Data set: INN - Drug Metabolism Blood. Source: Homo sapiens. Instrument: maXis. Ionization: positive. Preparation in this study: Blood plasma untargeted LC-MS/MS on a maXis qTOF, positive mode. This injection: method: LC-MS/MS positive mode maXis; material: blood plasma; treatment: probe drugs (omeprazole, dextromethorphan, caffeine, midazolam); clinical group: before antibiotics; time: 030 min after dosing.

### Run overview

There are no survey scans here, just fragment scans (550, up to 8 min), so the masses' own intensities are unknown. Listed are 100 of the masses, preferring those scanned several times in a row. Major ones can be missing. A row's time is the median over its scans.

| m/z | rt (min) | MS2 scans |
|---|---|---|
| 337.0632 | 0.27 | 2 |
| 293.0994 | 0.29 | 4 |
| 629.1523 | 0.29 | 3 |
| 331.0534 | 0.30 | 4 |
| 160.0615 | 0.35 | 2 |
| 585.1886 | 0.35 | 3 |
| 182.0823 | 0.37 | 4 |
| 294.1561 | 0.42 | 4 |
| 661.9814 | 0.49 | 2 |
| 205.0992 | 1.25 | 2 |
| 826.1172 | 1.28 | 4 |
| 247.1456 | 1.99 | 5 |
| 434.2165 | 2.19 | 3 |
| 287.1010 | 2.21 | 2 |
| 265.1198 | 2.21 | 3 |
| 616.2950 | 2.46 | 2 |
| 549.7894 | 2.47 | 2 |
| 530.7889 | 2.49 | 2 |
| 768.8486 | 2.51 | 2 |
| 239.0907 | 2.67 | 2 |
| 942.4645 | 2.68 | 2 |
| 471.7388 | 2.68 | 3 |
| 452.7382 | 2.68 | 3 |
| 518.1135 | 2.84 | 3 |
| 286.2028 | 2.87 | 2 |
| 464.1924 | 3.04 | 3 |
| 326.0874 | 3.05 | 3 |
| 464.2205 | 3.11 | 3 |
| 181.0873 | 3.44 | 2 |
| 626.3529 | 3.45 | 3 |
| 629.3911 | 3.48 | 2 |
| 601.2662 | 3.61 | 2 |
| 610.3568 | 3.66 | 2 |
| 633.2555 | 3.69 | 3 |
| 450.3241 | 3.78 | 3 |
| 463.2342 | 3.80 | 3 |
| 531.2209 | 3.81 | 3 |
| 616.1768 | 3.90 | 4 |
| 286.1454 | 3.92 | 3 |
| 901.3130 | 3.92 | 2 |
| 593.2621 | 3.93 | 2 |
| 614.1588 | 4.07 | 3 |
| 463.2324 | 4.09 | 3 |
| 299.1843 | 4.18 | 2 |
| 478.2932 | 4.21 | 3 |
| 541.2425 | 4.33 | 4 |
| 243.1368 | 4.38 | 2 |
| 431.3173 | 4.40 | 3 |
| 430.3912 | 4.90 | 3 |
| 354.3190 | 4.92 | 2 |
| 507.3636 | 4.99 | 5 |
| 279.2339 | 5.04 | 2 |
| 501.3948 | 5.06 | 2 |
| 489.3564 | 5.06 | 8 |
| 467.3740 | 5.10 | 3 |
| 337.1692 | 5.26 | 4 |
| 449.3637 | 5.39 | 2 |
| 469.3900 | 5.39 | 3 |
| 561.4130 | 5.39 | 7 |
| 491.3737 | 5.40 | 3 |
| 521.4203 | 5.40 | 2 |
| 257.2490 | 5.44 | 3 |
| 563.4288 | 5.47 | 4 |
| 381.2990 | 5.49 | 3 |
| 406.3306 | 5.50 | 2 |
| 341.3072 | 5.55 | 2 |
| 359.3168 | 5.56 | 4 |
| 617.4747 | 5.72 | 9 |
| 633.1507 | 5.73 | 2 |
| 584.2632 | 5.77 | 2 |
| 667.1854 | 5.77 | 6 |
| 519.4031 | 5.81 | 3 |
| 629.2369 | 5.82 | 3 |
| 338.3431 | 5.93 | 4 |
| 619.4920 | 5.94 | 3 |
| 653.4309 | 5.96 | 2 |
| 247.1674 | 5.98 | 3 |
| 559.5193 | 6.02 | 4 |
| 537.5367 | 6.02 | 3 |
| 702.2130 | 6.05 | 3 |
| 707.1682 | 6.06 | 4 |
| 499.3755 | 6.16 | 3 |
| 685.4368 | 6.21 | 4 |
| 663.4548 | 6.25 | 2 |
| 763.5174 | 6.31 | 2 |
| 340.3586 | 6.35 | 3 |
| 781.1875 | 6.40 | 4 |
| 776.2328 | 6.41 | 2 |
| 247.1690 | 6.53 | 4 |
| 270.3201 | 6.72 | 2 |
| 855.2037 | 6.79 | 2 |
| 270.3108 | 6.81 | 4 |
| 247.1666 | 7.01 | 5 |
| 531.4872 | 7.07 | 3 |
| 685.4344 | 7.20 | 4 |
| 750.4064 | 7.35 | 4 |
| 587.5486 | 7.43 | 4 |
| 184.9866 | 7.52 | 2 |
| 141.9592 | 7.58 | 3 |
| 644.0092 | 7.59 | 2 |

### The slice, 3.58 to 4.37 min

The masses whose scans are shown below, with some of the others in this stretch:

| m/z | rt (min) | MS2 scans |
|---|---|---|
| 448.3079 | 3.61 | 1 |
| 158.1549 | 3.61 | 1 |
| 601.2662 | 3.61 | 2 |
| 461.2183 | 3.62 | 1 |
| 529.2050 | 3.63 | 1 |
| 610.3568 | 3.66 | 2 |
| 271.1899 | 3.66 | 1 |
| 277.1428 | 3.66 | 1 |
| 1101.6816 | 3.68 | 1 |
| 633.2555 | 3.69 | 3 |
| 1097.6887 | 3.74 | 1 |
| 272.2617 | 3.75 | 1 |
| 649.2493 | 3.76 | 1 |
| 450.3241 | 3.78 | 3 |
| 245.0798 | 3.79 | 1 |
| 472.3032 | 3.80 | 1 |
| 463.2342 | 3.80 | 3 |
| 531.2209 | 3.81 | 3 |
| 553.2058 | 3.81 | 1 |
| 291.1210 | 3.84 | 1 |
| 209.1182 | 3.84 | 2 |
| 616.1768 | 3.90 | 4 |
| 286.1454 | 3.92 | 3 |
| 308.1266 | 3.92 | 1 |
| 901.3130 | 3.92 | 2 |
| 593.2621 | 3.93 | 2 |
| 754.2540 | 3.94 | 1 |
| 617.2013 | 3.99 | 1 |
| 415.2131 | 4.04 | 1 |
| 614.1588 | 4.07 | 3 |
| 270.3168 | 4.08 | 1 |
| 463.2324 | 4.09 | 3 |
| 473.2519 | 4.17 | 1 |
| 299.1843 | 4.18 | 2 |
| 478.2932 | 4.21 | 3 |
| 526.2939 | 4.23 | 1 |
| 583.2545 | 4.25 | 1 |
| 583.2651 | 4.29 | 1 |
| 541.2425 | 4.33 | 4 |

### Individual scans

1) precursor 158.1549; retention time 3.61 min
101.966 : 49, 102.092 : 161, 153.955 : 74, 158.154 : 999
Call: Likely formula C9H19NO ([M+H]+, ion C9H20NO+). (p = 0.88).
Annotated peaks:
  102.092 C5H12NO+
  158.154 C9H20NO+ (precursor)

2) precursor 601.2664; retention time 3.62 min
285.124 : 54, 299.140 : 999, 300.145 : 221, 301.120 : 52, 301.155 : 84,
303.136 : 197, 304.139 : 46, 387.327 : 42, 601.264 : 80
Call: Likely formula C33H36N4O7 ([M+H]+, ion C33H37N4O7+). (p = 0.93). Likely class: Tetrapyrroles and derivatives.
Annotated peaks:
  285.124 C16H17N2O3+
  301.155 C17H21N2O3+
  601.264 C33H37N4O7+ (precursor)

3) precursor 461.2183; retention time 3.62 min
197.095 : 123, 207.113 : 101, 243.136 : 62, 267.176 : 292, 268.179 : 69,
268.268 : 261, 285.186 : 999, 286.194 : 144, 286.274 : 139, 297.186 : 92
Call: Ion formula probably C25H33O8+. (p = 0.55).
Annotated peaks:
  197.095 C14H13O+
  243.136 C16H19O2+
  267.176 C19H23O+
  285.186 C19H25O2+
  297.186 C20H25O2+

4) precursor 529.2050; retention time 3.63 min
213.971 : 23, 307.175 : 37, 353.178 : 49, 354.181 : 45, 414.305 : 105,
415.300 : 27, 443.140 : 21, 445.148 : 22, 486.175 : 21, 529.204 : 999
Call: Ion formula probably C26H34NaO10+.

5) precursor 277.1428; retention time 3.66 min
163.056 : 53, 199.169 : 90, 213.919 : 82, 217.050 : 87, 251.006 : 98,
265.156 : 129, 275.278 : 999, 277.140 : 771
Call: The ion is C14H22NaO4+. Another ion of the same compound would help confirm this. Much of the strong signal is not assigned to this ion.

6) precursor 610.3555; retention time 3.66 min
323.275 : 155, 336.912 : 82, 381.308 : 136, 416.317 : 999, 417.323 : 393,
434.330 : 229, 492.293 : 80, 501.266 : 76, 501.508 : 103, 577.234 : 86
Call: Likely formula C32H51NO10 ([M+H]+, ion C32H52NO10+). A better scan would help confirm this. (p = 0.74).
Candidates for C32H51NO10 [M+H]+, with the chance of each:
  CC(CCC(=O)NCC(=O)O)C1CCC2C3CCC4CC(OC5OC(C(=O)O)C(O)C(O)C5O)CCC4(C)C3CCC12C: 0.35
  other: 0.65
Annotated peaks:
  323.275 C24H35+
  416.317 C26H42NO3+
  434.330 C26H44NO4+
  492.293 C27H42NO7+
  501.266 C25H41O10+

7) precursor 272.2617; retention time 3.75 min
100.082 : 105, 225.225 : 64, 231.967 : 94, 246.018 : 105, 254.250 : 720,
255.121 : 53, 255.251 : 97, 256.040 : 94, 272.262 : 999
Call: The ion is C16H34NO2+. A better scan would help confirm this. (p = 0.95).
Candidates for C16H33NO2 [M+H]+, with the chance of each:
  3-dehydrohexadecasphinganine, CCCCCCCCCCCCCC(=O)C(N)CO: 0.14
  other: 0.86
Annotated peaks:
  254.250 C16H32NO+
  272.262 C16H34NO2+ (precursor)

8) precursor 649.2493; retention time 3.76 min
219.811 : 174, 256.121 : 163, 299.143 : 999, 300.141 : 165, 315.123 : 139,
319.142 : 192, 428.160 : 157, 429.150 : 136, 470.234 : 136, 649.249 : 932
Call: No formula scored well. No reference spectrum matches.

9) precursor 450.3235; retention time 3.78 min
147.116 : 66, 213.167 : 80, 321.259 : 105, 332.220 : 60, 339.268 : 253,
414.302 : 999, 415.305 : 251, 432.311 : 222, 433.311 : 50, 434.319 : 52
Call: [M+H]+ of C26H43NO5: Glycoursodeoxycholic acid, CC(CCC(=O)NCC(=O)O)C1CCC2C3C(O)CC4CC(O)CCC4(C)C3CCC12C, or an isomer much like it. (p = 0.94). Likely class: Steroids and steroid derivatives.
Annotated peaks:
  147.116 C11H15+
  321.259 C24H33+
  332.220 C20H30NO3+
  339.268 C24H35O+
  414.302 C26H40NO3+
  432.311 C26H42NO4+

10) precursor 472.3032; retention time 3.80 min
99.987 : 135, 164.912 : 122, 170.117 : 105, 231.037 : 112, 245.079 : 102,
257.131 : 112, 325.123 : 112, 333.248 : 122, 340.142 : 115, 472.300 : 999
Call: Elutes with scan 9, and the two masses fit one molecule, C26H43NO5, as [M+H]+ there and [M+Na]+ here. So this ion is probably C26H43NNaO5+.

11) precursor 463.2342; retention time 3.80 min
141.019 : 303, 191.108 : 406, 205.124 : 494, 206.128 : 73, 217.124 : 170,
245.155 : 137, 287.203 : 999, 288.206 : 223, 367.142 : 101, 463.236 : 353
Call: The ion is C25H35O8+. (p = 0.98).
Annotated peaks:
  141.019 C6H5O4+
  191.108 C12H15O2+
  205.124 C13H17O2+
  217.124 C14H17O2+
  245.155 C16H21O2+
  287.203 C19H27O2+
  367.142 C18H23O8+
  463.236 C25H35O8+ (precursor)

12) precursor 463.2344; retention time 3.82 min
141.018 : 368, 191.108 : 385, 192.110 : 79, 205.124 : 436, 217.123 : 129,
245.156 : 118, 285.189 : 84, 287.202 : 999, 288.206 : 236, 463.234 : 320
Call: The ion is C25H35O8+. (p = 0.97).
Annotated peaks:
  141.018 C6H5O4+
  191.108 C12H15O2+
  205.124 C13H17O2+
  217.123 C14H17O2+
  245.156 C16H21O2+
  287.202 C19H27O2+
  463.234 C25H35O8+ (precursor)

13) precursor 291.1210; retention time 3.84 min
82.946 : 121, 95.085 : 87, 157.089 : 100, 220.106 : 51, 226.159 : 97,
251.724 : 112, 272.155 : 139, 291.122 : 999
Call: The ion is C14H20NaO5+. Another ion of the same compound would help confirm this.

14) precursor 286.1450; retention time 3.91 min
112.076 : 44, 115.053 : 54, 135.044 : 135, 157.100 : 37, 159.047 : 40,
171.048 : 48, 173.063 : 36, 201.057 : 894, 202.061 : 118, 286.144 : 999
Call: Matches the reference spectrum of Piperine. Formula C17H19NO3, ion [M+H]+, structure O=C(C=CC=Cc1ccc2c(c1)OCO2)N1CCCCC1. (Alkaloids and derivatives).
Annotated peaks:
  112.076 C6H10NO+ from *C(=O)N1CCCCC1
  115.053 C9H7+
  135.044 C8H7O2+
  286.144 C17H20NO3+ (precursor)

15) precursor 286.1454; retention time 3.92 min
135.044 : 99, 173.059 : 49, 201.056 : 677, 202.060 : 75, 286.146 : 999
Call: Piperine, C17H19NO3, [M+H]+, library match (level 2). SMILES O=C(C=CC=Cc1ccc2c(c1)OCO2)N1CCCCC1. Belongs to Alkaloids and derivatives.
Annotated peaks:
  135.044 C8H7O2+
  173.059 C11H9O2+ from *C=CC=Cc1ccc2c(c1)OCO2
  201.056 C12H9O3+ from *C(=O)C=CC=Cc1ccc2c(c1)OCO2
  286.146 C17H20NO3+ (precursor)

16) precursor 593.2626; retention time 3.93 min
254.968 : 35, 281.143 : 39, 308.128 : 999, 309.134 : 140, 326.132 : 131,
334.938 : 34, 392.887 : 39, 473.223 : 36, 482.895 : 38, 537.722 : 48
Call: Elutes with scan 14, and the two masses fit one molecule, C17H19NO3, as [M+H]+ there and [2M+Na]+ here. Going by this scan only: Ion formula probably C36H37N2O6+. A better scan would help confirm this. (p = 0.76).
Annotated peaks:
  308.128 C19H18NO3+

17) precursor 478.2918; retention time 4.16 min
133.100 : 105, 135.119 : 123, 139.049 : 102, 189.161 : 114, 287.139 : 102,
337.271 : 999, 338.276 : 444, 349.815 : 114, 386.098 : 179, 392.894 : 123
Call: Lipid: LPE 18:2 (C23H44NO7P, [M+H]+). The chain is known only by its carbons and double bonds.
Annotated peaks:
  133.100 C10H13+
  287.139 C14H24O4P+
  337.271 C21H37O3+

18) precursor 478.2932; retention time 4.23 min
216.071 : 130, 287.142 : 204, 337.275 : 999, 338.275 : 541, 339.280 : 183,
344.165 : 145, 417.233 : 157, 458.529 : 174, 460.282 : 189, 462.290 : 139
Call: LPE 18:2, C23H44NO7P, [M+H]+; lysophosphatidylethanolamine by its class-specific fragments.
Annotated peaks:
  287.142 C14H24O4P+
  337.275 C21H37O3+
  460.282 C23H43NO6P+

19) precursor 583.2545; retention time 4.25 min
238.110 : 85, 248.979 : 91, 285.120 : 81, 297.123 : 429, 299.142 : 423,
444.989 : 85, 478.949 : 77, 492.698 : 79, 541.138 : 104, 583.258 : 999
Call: Ion formula probably C33H35N4O6+.

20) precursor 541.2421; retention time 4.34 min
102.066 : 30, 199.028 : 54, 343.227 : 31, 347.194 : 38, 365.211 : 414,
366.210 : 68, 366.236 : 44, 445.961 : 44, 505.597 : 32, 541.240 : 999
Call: Ion formula probably C28H38NaO9+. (p = 0.55)

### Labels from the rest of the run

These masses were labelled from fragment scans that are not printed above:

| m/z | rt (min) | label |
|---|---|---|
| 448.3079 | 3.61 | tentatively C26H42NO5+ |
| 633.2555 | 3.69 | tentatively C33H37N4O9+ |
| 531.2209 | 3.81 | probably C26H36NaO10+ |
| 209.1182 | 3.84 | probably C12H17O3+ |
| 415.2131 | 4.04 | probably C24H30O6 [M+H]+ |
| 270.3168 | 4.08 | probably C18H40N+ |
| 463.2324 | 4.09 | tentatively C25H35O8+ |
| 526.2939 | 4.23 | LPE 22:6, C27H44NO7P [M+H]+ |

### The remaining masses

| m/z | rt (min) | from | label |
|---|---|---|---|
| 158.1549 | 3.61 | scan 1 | probably C9H19NO [M+H]+ |
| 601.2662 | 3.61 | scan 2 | probably C33H36N4O7 [M+H]+ |
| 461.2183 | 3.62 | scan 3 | tentatively C25H33O8+ |
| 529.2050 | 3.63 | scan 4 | tentatively C26H34NaO10+ |
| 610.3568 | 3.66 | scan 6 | probably C32H51NO10 [M+H]+ |
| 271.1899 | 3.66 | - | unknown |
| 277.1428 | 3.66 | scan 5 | probably C14H22NaO4+ (the spectrum may be mixed) |
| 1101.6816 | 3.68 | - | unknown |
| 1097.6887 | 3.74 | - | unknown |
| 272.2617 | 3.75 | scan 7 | probably C16H34NO2+ |
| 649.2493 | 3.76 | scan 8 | unknown |
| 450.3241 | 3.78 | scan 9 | Glycoursodeoxycholic acid or an isomer, C26H43NO5 [M+H]+ |
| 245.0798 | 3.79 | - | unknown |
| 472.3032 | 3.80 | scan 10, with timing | probably [M+Na]+ of the molecule that gives 450.3241 (Glycoursodeoxycholic acid or an isomer) |
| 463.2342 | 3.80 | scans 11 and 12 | C25H35O8+ |
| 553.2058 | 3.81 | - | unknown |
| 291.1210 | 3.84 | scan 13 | probably C14H20NaO5+ |
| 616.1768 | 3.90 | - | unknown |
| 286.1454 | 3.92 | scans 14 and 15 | putatively Piperine, C17H19NO3 [M+H]+ |
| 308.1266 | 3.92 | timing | probably [M+Na]+ of the molecule that gives 286.1454 (putatively Piperine) |
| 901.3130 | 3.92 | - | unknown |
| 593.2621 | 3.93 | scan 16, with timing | tentatively C36H37N2O6+, though it may just be [2M+Na]+ of the molecule that gives 286.1454 (putatively Piperine) |
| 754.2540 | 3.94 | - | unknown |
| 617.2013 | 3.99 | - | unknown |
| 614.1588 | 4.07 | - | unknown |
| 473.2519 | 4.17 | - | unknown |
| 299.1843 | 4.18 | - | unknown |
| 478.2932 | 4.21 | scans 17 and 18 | LPE 18:2, C23H44NO7P [M+H]+ |
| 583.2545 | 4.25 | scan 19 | tentatively C33H35N4O6+ |
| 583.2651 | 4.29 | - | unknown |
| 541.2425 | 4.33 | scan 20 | tentatively C28H38NaO9+ |

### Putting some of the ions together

- At 3.78 min, 2 masses probably come from one molecule, Glycoursodeoxycholic acid or an isomer (C26H43NO5): 450.3241 [M+H]+ and 472.3032 [M+Na]+.
- At 3.92 min, 2 masses probably come from one molecule, putatively Piperine (C17H19NO3): 286.1454 [M+H]+ and 308.1266 [M+Na]+.